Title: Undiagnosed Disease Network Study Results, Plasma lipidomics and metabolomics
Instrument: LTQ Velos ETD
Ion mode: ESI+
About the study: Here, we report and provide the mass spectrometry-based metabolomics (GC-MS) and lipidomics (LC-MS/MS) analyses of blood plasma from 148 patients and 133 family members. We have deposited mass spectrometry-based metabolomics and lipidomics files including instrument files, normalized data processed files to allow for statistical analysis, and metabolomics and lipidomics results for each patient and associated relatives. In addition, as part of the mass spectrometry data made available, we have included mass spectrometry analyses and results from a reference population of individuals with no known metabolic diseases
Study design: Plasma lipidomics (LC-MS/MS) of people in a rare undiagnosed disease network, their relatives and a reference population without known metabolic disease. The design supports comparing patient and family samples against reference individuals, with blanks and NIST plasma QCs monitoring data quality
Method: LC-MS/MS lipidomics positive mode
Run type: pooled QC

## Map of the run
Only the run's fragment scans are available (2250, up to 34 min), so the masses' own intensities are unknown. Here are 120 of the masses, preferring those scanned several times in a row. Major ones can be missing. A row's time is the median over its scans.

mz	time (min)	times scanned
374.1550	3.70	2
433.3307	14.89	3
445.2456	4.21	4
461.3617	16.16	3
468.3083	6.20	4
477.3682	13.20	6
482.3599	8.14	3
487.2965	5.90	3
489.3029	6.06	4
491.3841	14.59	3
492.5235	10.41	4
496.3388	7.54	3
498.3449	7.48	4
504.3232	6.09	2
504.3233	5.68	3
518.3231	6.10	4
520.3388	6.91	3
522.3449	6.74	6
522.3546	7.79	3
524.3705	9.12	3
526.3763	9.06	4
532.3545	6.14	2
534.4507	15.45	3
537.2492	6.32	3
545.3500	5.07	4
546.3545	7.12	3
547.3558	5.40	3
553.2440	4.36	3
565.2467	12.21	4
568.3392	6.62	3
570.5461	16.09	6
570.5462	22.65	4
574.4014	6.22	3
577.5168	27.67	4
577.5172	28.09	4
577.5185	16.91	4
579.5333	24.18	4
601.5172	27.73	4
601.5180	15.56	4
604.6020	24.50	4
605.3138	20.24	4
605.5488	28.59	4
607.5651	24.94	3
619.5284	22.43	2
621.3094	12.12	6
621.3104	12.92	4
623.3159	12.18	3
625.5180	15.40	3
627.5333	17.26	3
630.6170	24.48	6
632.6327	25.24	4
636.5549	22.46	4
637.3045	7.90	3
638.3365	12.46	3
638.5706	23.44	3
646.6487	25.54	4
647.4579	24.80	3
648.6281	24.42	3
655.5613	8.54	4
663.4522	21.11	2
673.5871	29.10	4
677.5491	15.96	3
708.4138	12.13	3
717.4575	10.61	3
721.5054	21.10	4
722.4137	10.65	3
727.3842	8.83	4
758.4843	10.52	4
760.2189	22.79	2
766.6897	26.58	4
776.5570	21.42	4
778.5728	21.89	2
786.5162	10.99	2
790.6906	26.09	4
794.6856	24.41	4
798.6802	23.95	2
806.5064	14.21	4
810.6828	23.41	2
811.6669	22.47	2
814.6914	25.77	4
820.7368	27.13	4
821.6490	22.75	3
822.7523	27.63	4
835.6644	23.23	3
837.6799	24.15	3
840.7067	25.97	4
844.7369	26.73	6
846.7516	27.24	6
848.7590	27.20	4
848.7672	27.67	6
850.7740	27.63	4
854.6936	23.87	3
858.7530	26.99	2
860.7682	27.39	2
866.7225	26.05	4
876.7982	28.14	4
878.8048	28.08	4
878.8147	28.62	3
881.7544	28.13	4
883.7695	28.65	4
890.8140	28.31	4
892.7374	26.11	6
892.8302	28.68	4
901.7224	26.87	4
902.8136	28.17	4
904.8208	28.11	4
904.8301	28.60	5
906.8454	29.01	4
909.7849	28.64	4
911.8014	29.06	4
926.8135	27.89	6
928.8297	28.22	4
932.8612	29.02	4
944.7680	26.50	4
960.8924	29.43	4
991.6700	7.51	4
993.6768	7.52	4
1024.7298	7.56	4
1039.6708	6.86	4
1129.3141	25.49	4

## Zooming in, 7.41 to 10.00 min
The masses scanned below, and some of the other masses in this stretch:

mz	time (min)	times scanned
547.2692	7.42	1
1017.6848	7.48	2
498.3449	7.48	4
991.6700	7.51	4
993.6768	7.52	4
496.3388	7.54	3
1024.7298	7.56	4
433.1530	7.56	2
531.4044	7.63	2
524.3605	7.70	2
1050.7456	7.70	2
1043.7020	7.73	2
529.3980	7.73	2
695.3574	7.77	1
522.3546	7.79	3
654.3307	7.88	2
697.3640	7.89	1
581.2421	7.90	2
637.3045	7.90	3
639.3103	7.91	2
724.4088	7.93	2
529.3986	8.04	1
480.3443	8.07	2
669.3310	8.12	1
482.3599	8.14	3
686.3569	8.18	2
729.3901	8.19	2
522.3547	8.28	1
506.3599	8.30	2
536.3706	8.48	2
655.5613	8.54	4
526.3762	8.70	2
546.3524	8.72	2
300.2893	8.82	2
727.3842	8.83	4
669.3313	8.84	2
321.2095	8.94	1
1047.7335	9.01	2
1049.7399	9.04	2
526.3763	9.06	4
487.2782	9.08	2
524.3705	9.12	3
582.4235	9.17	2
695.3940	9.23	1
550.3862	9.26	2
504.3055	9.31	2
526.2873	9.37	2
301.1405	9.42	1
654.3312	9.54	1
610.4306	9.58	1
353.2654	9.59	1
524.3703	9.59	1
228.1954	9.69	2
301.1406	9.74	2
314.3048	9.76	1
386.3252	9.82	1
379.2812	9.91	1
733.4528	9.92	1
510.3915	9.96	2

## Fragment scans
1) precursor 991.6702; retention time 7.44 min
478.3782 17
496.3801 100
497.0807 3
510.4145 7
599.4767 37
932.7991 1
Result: Composition C48H101N2O14P2+; not identified further. This scan alone may not settle the call.
Peaks:
  m/z 510.4145 C30H56NO5+

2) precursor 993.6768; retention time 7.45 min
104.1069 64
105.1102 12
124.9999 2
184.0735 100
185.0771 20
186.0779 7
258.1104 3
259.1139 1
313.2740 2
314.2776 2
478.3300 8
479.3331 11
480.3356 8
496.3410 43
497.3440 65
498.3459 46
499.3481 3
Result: Composition C48H101N2O14P2+; not identified further. What was isolated is the M+2 isotope of that ion.

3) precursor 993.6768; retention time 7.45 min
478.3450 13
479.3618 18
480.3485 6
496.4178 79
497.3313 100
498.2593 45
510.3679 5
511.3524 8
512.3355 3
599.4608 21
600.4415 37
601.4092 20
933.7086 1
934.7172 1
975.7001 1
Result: Composition C48H101N2O14P2+; not identified further. What was isolated is the M+2 isotope of that ion.

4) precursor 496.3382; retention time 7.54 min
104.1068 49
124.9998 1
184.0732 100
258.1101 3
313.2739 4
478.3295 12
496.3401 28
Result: LPC 16:0, C24H50NO7P, [M+H]+; lysophosphatidylcholine by its class-specific fragments.
Peaks:
  m/z 104.1068 C5H14NO+
  m/z 184.0732 C5H15NO4P+
  m/z 478.3295 C24H49NO6P+ loss of H2O
  m/z 496.3401 C24H51NO7P+ precursor

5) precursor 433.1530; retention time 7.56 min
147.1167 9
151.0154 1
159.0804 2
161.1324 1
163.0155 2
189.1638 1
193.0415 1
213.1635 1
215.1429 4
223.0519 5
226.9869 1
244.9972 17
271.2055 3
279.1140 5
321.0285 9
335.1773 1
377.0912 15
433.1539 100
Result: Neutral losses: C4H8 to 377.0912. Small ions: 161.1324 C12H17+, 147.1167 C11H15+. Candidate ion formulas, none certain: C24H27NaO4P+, score 0.24.

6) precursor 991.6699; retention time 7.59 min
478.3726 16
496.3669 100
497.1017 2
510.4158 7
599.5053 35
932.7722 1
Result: Elutes with scan 4, and the two masses fit one molecule, C24H50NO7P, as [M+H]+ there and [2M+H]+ here. That would make the ion C48H101N2O14P2+.
Peaks:
  m/z 496.3669 C25H56NO4P2+
  m/z 510.4158 C30H56NO5+

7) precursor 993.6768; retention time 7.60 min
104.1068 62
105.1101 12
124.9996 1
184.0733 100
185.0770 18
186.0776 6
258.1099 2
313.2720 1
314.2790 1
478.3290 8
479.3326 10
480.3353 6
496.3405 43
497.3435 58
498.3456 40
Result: Ion formula probably C48H101N2O14P2+. What was isolated is the M+2 isotope of that ion.

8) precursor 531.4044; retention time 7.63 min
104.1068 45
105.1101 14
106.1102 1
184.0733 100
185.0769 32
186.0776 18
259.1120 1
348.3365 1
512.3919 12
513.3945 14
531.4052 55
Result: Neutral losses: H2O to 513.3945. Small ions: 104.1068 C5H14NO+.

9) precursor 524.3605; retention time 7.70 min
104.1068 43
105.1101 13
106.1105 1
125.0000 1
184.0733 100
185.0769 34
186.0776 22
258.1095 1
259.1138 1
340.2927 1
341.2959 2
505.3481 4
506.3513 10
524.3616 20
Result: Composition C26H53NO7P+; not identified further. Likely class: Glycerophospholipids. What was isolated is the M+2 isotope of that ion.

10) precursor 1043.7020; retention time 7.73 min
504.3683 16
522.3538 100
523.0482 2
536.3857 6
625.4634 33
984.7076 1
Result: Composition C52H105N2O14P2+; not identified further. This scan alone may not settle the call. Some main peaks are unassigned, so the spectrum may be mixed.

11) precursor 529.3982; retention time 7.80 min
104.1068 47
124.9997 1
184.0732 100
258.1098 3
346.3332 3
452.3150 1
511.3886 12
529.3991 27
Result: Neutral losses: H2O to 511.3886. Candidate ion formulas, none certain: C32H53N2O4+, score 0.73; C25H58N2O7P+, score 0.25. Top candidate: [M+H]+ of C32H52N2O4. If C32H53N2O4+: fragments: 511.3886 C32H51N2O3+, 104.1068 C5H14NO+.

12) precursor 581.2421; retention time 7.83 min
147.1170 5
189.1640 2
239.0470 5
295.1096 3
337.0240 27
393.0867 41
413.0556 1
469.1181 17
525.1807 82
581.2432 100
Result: Neutral losses: C4H8 to 525.1807. Small ions: 147.1170 C11H15+.

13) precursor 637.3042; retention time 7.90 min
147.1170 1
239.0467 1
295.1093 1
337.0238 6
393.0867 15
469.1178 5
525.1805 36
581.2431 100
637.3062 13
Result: Ion formula probably C33H51O8P2+. This ion alone may not settle the call.
Peaks:
  m/z 337.0238 C11H15O8P2+
  m/z 393.0867 C15H23O8P2+
  m/z 469.1178 C21H27O8P2+
  m/z 525.1805 C25H35O8P2+
  m/z 581.2431 C29H43O8P2+ loss of C4H8
  m/z 637.3062 C33H51O8P2+ precursor

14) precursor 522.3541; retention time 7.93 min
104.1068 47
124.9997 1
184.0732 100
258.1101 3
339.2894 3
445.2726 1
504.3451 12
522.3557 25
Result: lysophosphatidylcholine; LPC 18:1; C26H52NO7P; [M+H]+.
Peaks:
  m/z 104.1068 C5H14NO+
  m/z 184.0732 C5H15NO4P+
  m/z 504.3451 C26H51NO6P+ loss of H2O
  m/z 522.3557 C26H53NO7P+ precursor

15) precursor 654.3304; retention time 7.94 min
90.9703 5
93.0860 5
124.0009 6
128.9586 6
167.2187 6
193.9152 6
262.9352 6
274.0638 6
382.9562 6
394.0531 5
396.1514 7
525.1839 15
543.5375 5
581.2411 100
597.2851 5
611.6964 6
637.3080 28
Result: Tentatively CC(C)(C)c1ccc(OP2(=O)OCC3(CO2)COP(=O)(Oc2ccc(C(C)(C)C)cc2C(C)(C)C)OC3)c(C(C)(C)C)c1 (C33H50O8P2, [M+NH4]+). This scan alone may not settle the call.
Ranked candidates for C33H50O8P2 [M+NH4]+:
  CC(C)(C)c1ccc(OP2(=O)OCC3(CO2)COP(=O)(Oc2ccc(C(C)(C)C)cc2C(C)(C)C)OC3)c(C(C)(C)C)c1 0.60
  other 0.40
Peaks:
  m/z 581.2411 C29H43O8P2+ loss of C4H11N
  m/z 637.3080 C33H51O8P2+ loss of NH3

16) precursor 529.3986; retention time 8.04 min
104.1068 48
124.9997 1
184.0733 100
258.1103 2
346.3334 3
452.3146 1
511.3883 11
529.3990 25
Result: Neutral losses: H2O to 511.3883. Candidate ion formulas, none certain: C32H53N2O4+, score 0.80; C25H58N2O7P+, score 0.18. Top candidate: [M+H]+ of C32H52N2O4. If C32H53N2O4+: assigned product ions: 511.3883 C32H51N2O3+, 104.1068 C5H14NO+.

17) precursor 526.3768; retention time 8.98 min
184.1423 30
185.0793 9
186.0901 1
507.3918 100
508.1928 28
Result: Composition C26H55NO7P+; not identified further. What was isolated is the M+2 isotope of that ion.

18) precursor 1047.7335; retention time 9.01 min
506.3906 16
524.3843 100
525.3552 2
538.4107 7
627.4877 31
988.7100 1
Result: Composition C52H109N2O14P2+; not identified further. This scan alone may not settle the call. Some main peaks are unassigned, so the spectrum may be mixed.

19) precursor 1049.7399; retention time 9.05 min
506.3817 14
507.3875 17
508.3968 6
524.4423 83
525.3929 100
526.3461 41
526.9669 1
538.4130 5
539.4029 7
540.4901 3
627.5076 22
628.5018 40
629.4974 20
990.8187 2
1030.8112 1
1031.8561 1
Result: Composition C52H109N2O14P2+; not identified further. What was isolated is the M+2 isotope of that ion.

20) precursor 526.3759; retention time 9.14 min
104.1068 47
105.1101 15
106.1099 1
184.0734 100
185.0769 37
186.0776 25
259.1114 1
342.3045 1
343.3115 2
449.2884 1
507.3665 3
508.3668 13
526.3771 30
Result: Composition C26H55NO7P+; not identified further. What was isolated is the M+2 isotope of that ion.

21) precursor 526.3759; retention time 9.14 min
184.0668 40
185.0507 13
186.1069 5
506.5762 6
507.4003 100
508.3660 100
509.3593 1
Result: Ion formula probably C26H55NO7P+. What was isolated is the M+2 isotope of that ion.

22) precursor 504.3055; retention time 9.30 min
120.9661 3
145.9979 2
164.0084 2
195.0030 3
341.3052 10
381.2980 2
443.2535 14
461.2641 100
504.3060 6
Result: LPE 18:0, C23H48NO7P, [M+Na]+ (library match).
Peaks:
  m/z 145.9979 C2H6NNaO3P+
  m/z 164.0084 C2H8NNaO4P+
  m/z 195.0030 C3H9NaO6P+
  m/z 341.3052 C21H41O3+
  m/z 381.2980 C21H42NaO4+
  m/z 443.2535 C21H41NaO6P+ loss of C2H7NO
  m/z 461.2641 C21H43NaO7P+ loss of C2H5N
  m/z 504.3060 C23H48NNaO7P+ precursor

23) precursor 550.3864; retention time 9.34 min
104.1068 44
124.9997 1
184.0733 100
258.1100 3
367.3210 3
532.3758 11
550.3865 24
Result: Lipid: LPC 20:1 (C28H56NO7P, [M+H]+).
Peaks:
  m/z 104.1068 C5H14NO+
  m/z 184.0733 C5H15NO4P+
  m/z 532.3758 C28H55NO6P+ loss of H2O
  m/z 550.3865 C28H57NO7P+ precursor

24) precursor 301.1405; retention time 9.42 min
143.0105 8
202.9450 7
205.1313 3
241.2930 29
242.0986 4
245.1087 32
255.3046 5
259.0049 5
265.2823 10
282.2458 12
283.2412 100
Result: Composition C16H22NaO4+; not identified further. This ion alone may not settle the call.

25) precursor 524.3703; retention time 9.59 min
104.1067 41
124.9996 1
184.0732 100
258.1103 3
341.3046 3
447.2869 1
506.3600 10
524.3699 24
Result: lysophosphatidylcholine; LPC 18:0; C26H54NO7P; [M+H]+.
Peaks:
  m/z 104.1067 C5H14NO+
  m/z 184.0732 C5H15NO4P+
  m/z 506.3600 C26H53NO6P+ loss of H2O
  m/z 524.3699 C26H55NO7P+ precursor

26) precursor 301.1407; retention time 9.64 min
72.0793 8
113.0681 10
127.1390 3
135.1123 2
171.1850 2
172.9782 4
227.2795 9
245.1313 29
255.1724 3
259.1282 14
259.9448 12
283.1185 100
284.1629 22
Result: Composition C16H22NaO4+; not identified further. This ion alone may not settle the call.

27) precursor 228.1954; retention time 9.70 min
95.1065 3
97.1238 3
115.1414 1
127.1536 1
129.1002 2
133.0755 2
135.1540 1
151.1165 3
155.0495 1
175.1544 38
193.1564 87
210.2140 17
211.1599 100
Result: Composition C13H26NO2+; not identified further. This scan alone may not settle the call. Some main peaks are unassigned, so the spectrum may be mixed.

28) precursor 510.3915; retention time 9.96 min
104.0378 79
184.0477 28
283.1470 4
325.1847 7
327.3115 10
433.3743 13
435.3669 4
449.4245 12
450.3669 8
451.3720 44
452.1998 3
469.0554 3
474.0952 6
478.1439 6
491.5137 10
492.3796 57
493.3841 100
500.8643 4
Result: Ion formula probably C26H57NO6P+.

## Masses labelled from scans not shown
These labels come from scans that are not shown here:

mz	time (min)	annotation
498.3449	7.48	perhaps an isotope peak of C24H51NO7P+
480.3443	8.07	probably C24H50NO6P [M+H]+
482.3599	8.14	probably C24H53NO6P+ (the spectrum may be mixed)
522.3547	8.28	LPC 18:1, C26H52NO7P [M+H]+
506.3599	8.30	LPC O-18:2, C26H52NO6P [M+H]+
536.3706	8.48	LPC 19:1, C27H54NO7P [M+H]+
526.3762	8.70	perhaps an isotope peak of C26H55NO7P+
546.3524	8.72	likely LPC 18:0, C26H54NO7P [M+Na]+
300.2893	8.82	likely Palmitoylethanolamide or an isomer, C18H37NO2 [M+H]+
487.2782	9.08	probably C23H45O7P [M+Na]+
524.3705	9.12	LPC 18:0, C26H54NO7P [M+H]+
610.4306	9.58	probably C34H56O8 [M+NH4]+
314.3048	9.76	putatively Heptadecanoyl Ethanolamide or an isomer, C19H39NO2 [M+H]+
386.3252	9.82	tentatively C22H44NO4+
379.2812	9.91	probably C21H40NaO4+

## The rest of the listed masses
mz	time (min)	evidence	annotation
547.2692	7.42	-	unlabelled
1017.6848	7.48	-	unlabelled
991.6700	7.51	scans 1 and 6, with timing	probably [2M+H]+ of the molecule that gives 496.3388 (LPC 16:0)
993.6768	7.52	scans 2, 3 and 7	perhaps an isotope peak of C48H101N2O14P2+
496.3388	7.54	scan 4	LPC 16:0, C24H50NO7P [M+H]+
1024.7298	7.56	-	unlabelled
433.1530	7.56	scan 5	unlabelled
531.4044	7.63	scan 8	unlabelled
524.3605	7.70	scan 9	perhaps an isotope peak of C26H53NO7P+
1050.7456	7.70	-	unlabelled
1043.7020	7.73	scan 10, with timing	probably [2M+H]+ of the molecule that gives 522.3546 (LPC 18:1)
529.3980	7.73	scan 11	unlabelled
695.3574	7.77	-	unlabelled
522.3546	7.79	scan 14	LPC 18:1, C26H52NO7P [M+H]+
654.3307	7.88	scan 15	tentatively CC(C)(C)c1ccc(OP2(=O)OCC3(CO2)COP(=O)(Oc2ccc(C(C)(C)C)cc2C(C)(C)C)OC3)c(C(C)(C)C)c1, C33H50O8P2 [M+NH4]+, usually a lab contaminant
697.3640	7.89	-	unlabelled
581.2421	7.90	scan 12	unlabelled
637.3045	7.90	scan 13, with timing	probably [M+H]+ of the molecule that gives 654.3307 (C33H50O8P2), usually a lab contaminant
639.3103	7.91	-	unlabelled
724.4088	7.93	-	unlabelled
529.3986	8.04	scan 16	unlabelled
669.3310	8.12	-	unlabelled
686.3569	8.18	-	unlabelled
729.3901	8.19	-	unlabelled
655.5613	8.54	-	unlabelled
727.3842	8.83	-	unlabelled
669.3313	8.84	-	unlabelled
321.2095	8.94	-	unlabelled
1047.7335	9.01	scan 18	probably C52H109N2O14P2+ (the spectrum may be mixed)
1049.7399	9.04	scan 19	perhaps an isotope peak of C52H109N2O14P2+
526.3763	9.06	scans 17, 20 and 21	perhaps an isotope peak of C26H55NO7P+
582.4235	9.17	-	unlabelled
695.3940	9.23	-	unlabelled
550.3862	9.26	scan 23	LPC 20:1, C28H56NO7P [M+H]+
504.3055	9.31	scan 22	putatively LPE 18:0, C23H48NO7P [M+Na]+
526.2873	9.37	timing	probably [M+2Na-H]+ of the molecule that gives 504.3055 (putatively LPE 18:0)
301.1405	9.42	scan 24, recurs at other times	probably C16H22NaO4+ (perhaps background, or a peak's tail)
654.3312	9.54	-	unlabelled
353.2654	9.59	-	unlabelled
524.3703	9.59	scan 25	LPC 18:0, C26H54NO7P [M+H]+
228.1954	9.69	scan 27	probably C13H26NO2+ (the spectrum may be mixed)
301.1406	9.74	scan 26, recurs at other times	probably C16H22NaO4+ (perhaps background, or a peak's tail)
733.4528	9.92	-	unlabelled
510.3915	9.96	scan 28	tentatively C26H57NO6P+

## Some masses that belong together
- At 7.54 min, 2 masses probably come from one molecule, LPC 16:0 (C24H50NO7P): 496.3388 [M+H]+ and 991.6700 [2M+H]+.
- At 7.79 min, 2 masses probably come from one molecule, LPC 18:1 (C26H52NO7P): 522.3546 [M+H]+ and 1043.7020 [2M+H]+.
- At 7.88 min, 2 masses probably come from one molecule, tentatively CC(C)(C)c1ccc(OP2(=O)OCC3(CO2)COP(=O)(Oc2ccc(C(C)(C)C)cc2C(C)(C)C)OC3)c(C(C)(C)C)c1 (C33H50O8P2), usually a lab contaminant: 654.3307 [M+NH4]+ and 637.3045 [M+H]+.
- At 9.31 min, 2 masses probably come from one molecule, putatively LPE 18:0 (C23H48NO7P): 504.3055 [M+Na]+ and 526.2873 [M+2Na-H]+.